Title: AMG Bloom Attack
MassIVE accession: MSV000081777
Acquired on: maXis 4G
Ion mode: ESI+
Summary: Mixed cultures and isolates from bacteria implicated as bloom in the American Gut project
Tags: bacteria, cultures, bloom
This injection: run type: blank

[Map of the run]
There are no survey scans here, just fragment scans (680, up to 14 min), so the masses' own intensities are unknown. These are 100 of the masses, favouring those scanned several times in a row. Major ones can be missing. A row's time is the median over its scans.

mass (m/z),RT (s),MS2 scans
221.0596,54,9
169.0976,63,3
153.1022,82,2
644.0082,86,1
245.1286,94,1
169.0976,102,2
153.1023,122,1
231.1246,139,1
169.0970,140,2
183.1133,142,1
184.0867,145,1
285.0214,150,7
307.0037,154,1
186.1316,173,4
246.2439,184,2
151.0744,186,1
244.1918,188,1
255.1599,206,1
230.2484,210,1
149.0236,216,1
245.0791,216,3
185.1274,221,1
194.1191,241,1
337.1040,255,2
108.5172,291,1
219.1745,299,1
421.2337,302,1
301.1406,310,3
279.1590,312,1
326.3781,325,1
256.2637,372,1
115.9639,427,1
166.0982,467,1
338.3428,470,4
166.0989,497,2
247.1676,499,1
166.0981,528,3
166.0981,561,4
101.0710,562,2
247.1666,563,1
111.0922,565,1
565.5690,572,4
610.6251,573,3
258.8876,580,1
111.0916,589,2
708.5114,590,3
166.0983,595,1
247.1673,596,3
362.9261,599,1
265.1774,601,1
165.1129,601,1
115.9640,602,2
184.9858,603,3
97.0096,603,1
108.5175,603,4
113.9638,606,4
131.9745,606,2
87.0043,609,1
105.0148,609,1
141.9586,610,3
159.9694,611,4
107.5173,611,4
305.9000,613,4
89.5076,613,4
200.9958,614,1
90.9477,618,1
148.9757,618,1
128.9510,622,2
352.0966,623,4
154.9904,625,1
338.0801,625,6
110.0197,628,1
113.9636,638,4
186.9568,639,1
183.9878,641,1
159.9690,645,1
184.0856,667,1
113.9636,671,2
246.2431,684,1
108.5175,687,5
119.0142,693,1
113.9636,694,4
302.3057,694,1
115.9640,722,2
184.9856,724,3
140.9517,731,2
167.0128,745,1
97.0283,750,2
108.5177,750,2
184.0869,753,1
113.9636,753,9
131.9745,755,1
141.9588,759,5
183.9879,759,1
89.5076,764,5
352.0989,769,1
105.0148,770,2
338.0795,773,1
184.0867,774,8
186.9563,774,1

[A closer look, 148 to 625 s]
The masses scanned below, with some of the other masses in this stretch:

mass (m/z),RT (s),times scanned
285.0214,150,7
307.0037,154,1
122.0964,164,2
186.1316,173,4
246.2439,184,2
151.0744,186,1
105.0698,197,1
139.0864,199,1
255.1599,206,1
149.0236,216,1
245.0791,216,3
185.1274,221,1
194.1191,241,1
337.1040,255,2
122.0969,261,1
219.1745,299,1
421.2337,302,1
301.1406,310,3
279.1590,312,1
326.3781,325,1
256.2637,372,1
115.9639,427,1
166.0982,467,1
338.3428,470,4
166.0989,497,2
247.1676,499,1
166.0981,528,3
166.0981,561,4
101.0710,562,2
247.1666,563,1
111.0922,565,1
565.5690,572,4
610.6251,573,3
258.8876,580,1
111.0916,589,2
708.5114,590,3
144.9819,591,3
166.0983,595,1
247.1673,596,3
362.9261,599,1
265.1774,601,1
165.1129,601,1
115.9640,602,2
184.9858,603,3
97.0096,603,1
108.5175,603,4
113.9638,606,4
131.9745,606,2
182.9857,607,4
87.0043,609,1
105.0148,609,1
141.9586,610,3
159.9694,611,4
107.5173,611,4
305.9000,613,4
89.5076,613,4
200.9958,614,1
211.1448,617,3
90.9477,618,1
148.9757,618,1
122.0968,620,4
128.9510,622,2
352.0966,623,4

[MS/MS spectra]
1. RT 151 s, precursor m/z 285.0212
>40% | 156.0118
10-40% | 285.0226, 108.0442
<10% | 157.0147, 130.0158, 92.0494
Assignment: Peaks explained: 156.0118 C6H6NO2S+, 108.0442 C6H6NO+, 92.0494 C6H6N+. C10H9ClN4O2S, seen as [M+H]+; assigned to Sulfachloropyridazine, Nc1ccc(S(=O)(=O)Nc2ccc(Cl)nn2)cc1. (p = 0.91). Class: Benzene and substituted derivatives.
Chance of each structure for C10H9ClN4O2S [M+H]+: Sulfachloropyridazine, Nc1ccc(S(=O)(=O)Nc2ccc(Cl)nn2)cc1, p=91%; Sulfaclozine, Nc1ccc(S(=O)(=O)Nc2cncc(Cl)n2)cc1, p=4%; something else, p=5%

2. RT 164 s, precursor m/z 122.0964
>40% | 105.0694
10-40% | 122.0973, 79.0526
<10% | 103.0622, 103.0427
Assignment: Fragment formulas: 105.0694 C8H9+, 79.0526 C6H7+. Composition C8H12N+; not identified further. (p = 1.00) Class: Benzene and substituted derivatives.

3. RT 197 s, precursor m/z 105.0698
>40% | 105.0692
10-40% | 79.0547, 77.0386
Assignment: Fragment formulas: 79.0547 C6H7+, 77.0386 C6H5+. Composition C8H9+; not identified further. (p = 1.00).
Chance of each structure for C8H10O [M+H-H2O]+: 1-Phenylethanol, CC(O)c1ccccc1, p=14%; 3-methylbenzyl alcohol, Cc1cccc(CO)c1, p=6%; 4-Methylbenzyl alcohol, Cc1ccc(CO)cc1, p=4%; something else, p=76%

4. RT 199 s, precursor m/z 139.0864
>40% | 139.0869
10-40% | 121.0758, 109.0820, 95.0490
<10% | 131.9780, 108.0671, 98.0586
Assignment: Assigned ions: 121.0758 C7H9N2+, 95.0490 C6H7O+. Likely formula C7H10N2O ([M+H]+, ion C7H11N2O+). (p = 0.90).
Chance of each structure for C7H10N2O [M+H]+: 5,6-diaminobicyclo[2.2.1]hepta-2,4-dien-1-ol, NC1=C2C=CC(O)(C2)C1N, p=16%; 2-methyl-3,5,7,7a-tetrahydrofuro[3,4-d]pyrimidine, CC1=NC2COCC2=CN1, p=15%; 2-(3-iminoprop-1-enylideneamino)-2-methylpropanal, CC(C)(C=O)N=C=CC=N, p=9%; something else, p=60%

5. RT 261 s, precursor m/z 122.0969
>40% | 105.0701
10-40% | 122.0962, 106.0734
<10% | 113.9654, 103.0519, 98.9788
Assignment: Composition C8H12N+; not identified further. (p = 1.00) Class: Benzene and substituted derivatives.

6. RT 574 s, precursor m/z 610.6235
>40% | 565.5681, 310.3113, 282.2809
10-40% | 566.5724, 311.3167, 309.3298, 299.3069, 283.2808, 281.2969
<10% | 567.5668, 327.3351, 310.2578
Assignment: Neutral losses: C2H7N to 565.5681. Tentative composition C38H80N3O2+. Another ion of the same compound would help confirm this. (p = 0.79)

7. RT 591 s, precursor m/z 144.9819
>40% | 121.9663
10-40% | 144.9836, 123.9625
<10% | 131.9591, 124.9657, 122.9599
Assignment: Likely inorganic or metal-containing ion. (p = 0.80)

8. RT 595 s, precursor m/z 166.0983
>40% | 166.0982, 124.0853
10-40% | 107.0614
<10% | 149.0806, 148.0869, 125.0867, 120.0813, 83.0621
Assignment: Neutral losses: H2O to 148.0869. Assigned product ions: 148.0869 C8H10N3+, 124.0853 C6H10N3+, 107.0614 C6H7N2+. Likely formula C8H11N3O ([M+H]+, ion C8H12N3O+). (p = 0.86).
Chance of each structure for C8H11N3O [M+H]+: N-(2,5-dimethylpyrimidin-4-yl)acetamide, CC(=O)Nc1nc(C)ncc1C (in silico), p=9%; CC(=O)Nc1cnc(C)nc1C (in silico), p=4%; CC(=O)Nc1nc(C)cnc1C (in silico), p=4%; something else, p=83%

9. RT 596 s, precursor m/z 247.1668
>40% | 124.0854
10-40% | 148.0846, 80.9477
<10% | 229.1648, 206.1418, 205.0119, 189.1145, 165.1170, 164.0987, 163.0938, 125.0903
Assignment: Tentative composition C12H19N6+. This scan alone may not settle the call. (p = 0.90)

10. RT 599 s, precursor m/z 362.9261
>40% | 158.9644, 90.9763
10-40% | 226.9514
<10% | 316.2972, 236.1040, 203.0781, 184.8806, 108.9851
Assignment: Likely salt cluster ion. (p = 0.94)

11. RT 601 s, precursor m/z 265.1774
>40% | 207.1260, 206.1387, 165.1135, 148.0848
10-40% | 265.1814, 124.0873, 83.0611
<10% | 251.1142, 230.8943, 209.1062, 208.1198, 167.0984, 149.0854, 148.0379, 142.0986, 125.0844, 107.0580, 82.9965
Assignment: Tentative composition C12H21N6O+. Another ion of the same compound would help confirm this. (p = 0.65)

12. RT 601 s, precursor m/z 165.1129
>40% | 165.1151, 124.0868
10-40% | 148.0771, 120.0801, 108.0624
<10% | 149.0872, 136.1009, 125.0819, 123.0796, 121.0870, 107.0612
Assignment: Ranked ion formulas (unconfirmed): C8H13N4+ 0.47. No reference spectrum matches.

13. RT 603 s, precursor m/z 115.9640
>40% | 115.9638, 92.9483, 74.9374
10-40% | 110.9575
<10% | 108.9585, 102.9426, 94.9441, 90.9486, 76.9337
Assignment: Likely inorganic or metal-containing ion. (p = 0.80)

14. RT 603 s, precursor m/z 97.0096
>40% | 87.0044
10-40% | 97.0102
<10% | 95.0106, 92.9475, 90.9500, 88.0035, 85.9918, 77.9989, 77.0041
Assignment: Tentative composition C2H3F2O2+. Some main peaks are unassigned, so the spectrum may be mixed.

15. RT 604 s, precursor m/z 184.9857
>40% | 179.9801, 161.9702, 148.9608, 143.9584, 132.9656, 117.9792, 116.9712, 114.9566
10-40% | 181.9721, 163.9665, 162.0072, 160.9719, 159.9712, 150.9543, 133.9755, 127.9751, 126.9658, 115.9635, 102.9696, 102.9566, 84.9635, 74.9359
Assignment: Likely inorganic or metal-containing ion. (p = 0.80)

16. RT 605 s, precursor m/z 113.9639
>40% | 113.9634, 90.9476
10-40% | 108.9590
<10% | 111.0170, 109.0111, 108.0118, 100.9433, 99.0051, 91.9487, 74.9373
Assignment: Likely inorganic or metal-containing ion. (p = 0.80)

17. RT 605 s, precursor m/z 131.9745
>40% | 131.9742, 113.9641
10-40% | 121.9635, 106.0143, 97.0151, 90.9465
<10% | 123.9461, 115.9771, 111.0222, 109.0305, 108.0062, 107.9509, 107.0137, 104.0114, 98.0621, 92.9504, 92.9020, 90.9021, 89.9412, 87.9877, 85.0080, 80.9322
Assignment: Probably not a sample metabolite as such: iron adduct ion, FeC2H6NO2+. This scan alone may not settle the call. (p = 0.95)

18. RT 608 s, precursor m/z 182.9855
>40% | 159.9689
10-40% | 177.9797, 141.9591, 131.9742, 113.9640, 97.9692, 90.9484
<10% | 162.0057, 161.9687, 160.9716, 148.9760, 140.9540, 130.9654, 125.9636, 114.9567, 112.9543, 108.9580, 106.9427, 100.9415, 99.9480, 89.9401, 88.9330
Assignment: Likely inorganic or metal-containing ion. (p = 0.80)

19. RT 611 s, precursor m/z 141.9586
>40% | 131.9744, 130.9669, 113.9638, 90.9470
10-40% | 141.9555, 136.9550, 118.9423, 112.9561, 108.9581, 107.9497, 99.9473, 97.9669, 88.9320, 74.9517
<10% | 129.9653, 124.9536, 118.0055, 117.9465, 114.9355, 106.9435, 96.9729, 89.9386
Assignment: Likely inorganic or metal-containing ion. (p = 0.80)

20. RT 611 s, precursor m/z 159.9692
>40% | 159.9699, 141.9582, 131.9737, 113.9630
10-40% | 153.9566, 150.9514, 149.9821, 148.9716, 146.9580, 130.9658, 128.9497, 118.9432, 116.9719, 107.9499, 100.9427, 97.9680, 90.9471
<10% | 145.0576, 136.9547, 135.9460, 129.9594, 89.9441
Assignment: Likely inorganic or metal-containing ion. This scan alone may not settle the call. (p = 0.78)

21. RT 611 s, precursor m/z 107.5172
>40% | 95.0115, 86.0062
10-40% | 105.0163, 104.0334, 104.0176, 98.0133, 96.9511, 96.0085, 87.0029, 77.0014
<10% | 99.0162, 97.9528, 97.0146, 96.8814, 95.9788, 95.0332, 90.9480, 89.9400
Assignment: Formula: undetermined. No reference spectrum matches.

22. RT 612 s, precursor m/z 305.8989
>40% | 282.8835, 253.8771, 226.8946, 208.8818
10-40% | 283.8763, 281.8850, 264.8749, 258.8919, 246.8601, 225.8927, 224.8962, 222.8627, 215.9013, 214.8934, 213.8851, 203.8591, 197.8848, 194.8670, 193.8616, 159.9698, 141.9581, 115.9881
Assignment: Likely inorganic or metal-containing ion. This scan alone may not settle the call. (p = 0.78)

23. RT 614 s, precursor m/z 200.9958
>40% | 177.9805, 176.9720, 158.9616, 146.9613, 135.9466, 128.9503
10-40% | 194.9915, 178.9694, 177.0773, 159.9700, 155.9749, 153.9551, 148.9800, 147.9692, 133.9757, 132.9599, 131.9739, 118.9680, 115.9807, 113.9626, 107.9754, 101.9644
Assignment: Likely inorganic or metal-containing ion. (p = 0.80)

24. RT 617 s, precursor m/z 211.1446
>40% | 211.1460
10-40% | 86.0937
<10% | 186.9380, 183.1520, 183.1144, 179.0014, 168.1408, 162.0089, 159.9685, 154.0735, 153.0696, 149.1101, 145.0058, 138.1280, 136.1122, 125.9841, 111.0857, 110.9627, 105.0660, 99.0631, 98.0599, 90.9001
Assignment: Neutral losses: C2H5NO2 to 136.1122. Assigned product ions: 138.1280 C9H16N+, 136.1122 C9H14N+, 105.0660 C3H9N2O2+, 98.0599 C5H8NO+. Tentative composition C11H19N2O2+.

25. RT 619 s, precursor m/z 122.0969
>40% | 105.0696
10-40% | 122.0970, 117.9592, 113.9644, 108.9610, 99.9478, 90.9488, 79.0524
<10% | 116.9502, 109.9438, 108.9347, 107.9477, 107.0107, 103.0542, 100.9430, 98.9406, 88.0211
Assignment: Neutral losses: NH3 to 105.0696. Assigned ions: 105.0696 C8H9+, 79.0524 C6H7+. Composition C8H12N+; not identified further.

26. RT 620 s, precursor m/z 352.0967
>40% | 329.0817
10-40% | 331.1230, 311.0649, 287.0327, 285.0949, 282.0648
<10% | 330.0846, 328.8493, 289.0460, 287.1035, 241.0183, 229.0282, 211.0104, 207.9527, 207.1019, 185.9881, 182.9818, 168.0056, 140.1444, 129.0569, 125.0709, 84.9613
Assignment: Formula: undetermined. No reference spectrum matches.

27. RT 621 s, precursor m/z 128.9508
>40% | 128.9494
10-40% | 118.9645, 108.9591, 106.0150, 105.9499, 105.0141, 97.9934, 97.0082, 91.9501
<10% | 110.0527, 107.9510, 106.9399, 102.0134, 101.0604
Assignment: Tentative composition C2H3Cl2O2+. This scan alone may not settle the call.

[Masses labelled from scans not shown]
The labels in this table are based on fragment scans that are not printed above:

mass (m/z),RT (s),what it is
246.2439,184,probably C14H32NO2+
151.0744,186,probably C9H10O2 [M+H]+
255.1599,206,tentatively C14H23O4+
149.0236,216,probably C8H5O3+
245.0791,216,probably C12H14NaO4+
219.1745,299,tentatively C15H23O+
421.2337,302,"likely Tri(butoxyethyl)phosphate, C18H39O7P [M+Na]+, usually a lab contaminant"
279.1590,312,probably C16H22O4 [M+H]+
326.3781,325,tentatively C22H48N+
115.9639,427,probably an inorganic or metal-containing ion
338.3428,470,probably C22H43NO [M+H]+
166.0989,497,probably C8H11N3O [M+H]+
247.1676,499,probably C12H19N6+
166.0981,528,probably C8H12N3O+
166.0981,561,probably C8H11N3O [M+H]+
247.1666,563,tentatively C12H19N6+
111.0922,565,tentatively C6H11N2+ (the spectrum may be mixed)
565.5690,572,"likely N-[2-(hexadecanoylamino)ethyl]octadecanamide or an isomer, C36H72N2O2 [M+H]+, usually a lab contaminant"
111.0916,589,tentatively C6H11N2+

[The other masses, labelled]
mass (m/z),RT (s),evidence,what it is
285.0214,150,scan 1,"Sulfachloropyridazine, C10H9ClN4O2S [M+H]+, often an added standard"
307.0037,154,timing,"probably [M+Na]+ of the molecule that gives 285.0214 (Sulfachloropyridazine), often an added standard"
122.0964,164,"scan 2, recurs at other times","C8H12N+ (perhaps background, or a peak's tail)"
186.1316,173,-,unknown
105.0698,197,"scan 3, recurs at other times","C8H9+ (perhaps background, or a peak's tail)"
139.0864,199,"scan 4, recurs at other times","probably C7H10N2O [M+H]+ (perhaps background, or a peak's tail)"
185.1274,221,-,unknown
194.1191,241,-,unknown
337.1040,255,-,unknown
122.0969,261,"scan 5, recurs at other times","C8H12N+ (perhaps background, or a peak's tail)"
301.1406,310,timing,probably [M+Na]+ of the molecule that gives 279.1590 (C16H22O4)
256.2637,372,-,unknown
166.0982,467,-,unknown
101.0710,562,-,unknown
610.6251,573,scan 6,tentatively C38H80N3O2+
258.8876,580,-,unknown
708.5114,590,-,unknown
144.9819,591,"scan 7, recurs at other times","probably an inorganic or metal-containing ion (perhaps background, or a peak's tail)"
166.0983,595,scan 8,probably C8H11N3O [M+H]+
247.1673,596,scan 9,tentatively C12H19N6+
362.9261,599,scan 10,probably a salt cluster ion
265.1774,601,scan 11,tentatively C12H21N6O+
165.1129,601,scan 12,unknown
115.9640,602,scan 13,probably an inorganic or metal-containing ion
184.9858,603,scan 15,probably an inorganic or metal-containing ion
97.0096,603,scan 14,tentatively C2H3F2O2+ (the spectrum may be mixed)
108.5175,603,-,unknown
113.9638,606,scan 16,probably an inorganic or metal-containing ion
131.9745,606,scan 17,probably an iron adduct ion
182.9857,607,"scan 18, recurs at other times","probably an inorganic or metal-containing ion (perhaps background, or a peak's tail)"
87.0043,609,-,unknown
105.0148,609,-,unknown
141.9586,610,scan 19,probably an inorganic or metal-containing ion
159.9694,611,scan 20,probably an inorganic or metal-containing ion
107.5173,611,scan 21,unknown
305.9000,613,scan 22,probably an inorganic or metal-containing ion
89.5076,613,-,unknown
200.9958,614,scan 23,probably an inorganic or metal-containing ion
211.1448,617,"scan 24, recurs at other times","tentatively C11H19N2O2+ (perhaps background, or a peak's tail)"
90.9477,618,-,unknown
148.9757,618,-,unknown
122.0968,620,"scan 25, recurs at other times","probably C8H12N+ (perhaps background, or a peak's tail)"
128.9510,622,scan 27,tentatively C2H3Cl2O2+
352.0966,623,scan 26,unknown

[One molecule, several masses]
- At 150 s, 2 masses probably come from one molecule, Sulfachloropyridazine (C10H9ClN4O2S), often an added standard: 285.0214 [M+H]+ and 307.0037 [M+Na]+.
- At 312 s, 2 masses probably come from one molecule, C16H22O4: 279.1590 [M+H]+ and 301.1406 [M+Na]+.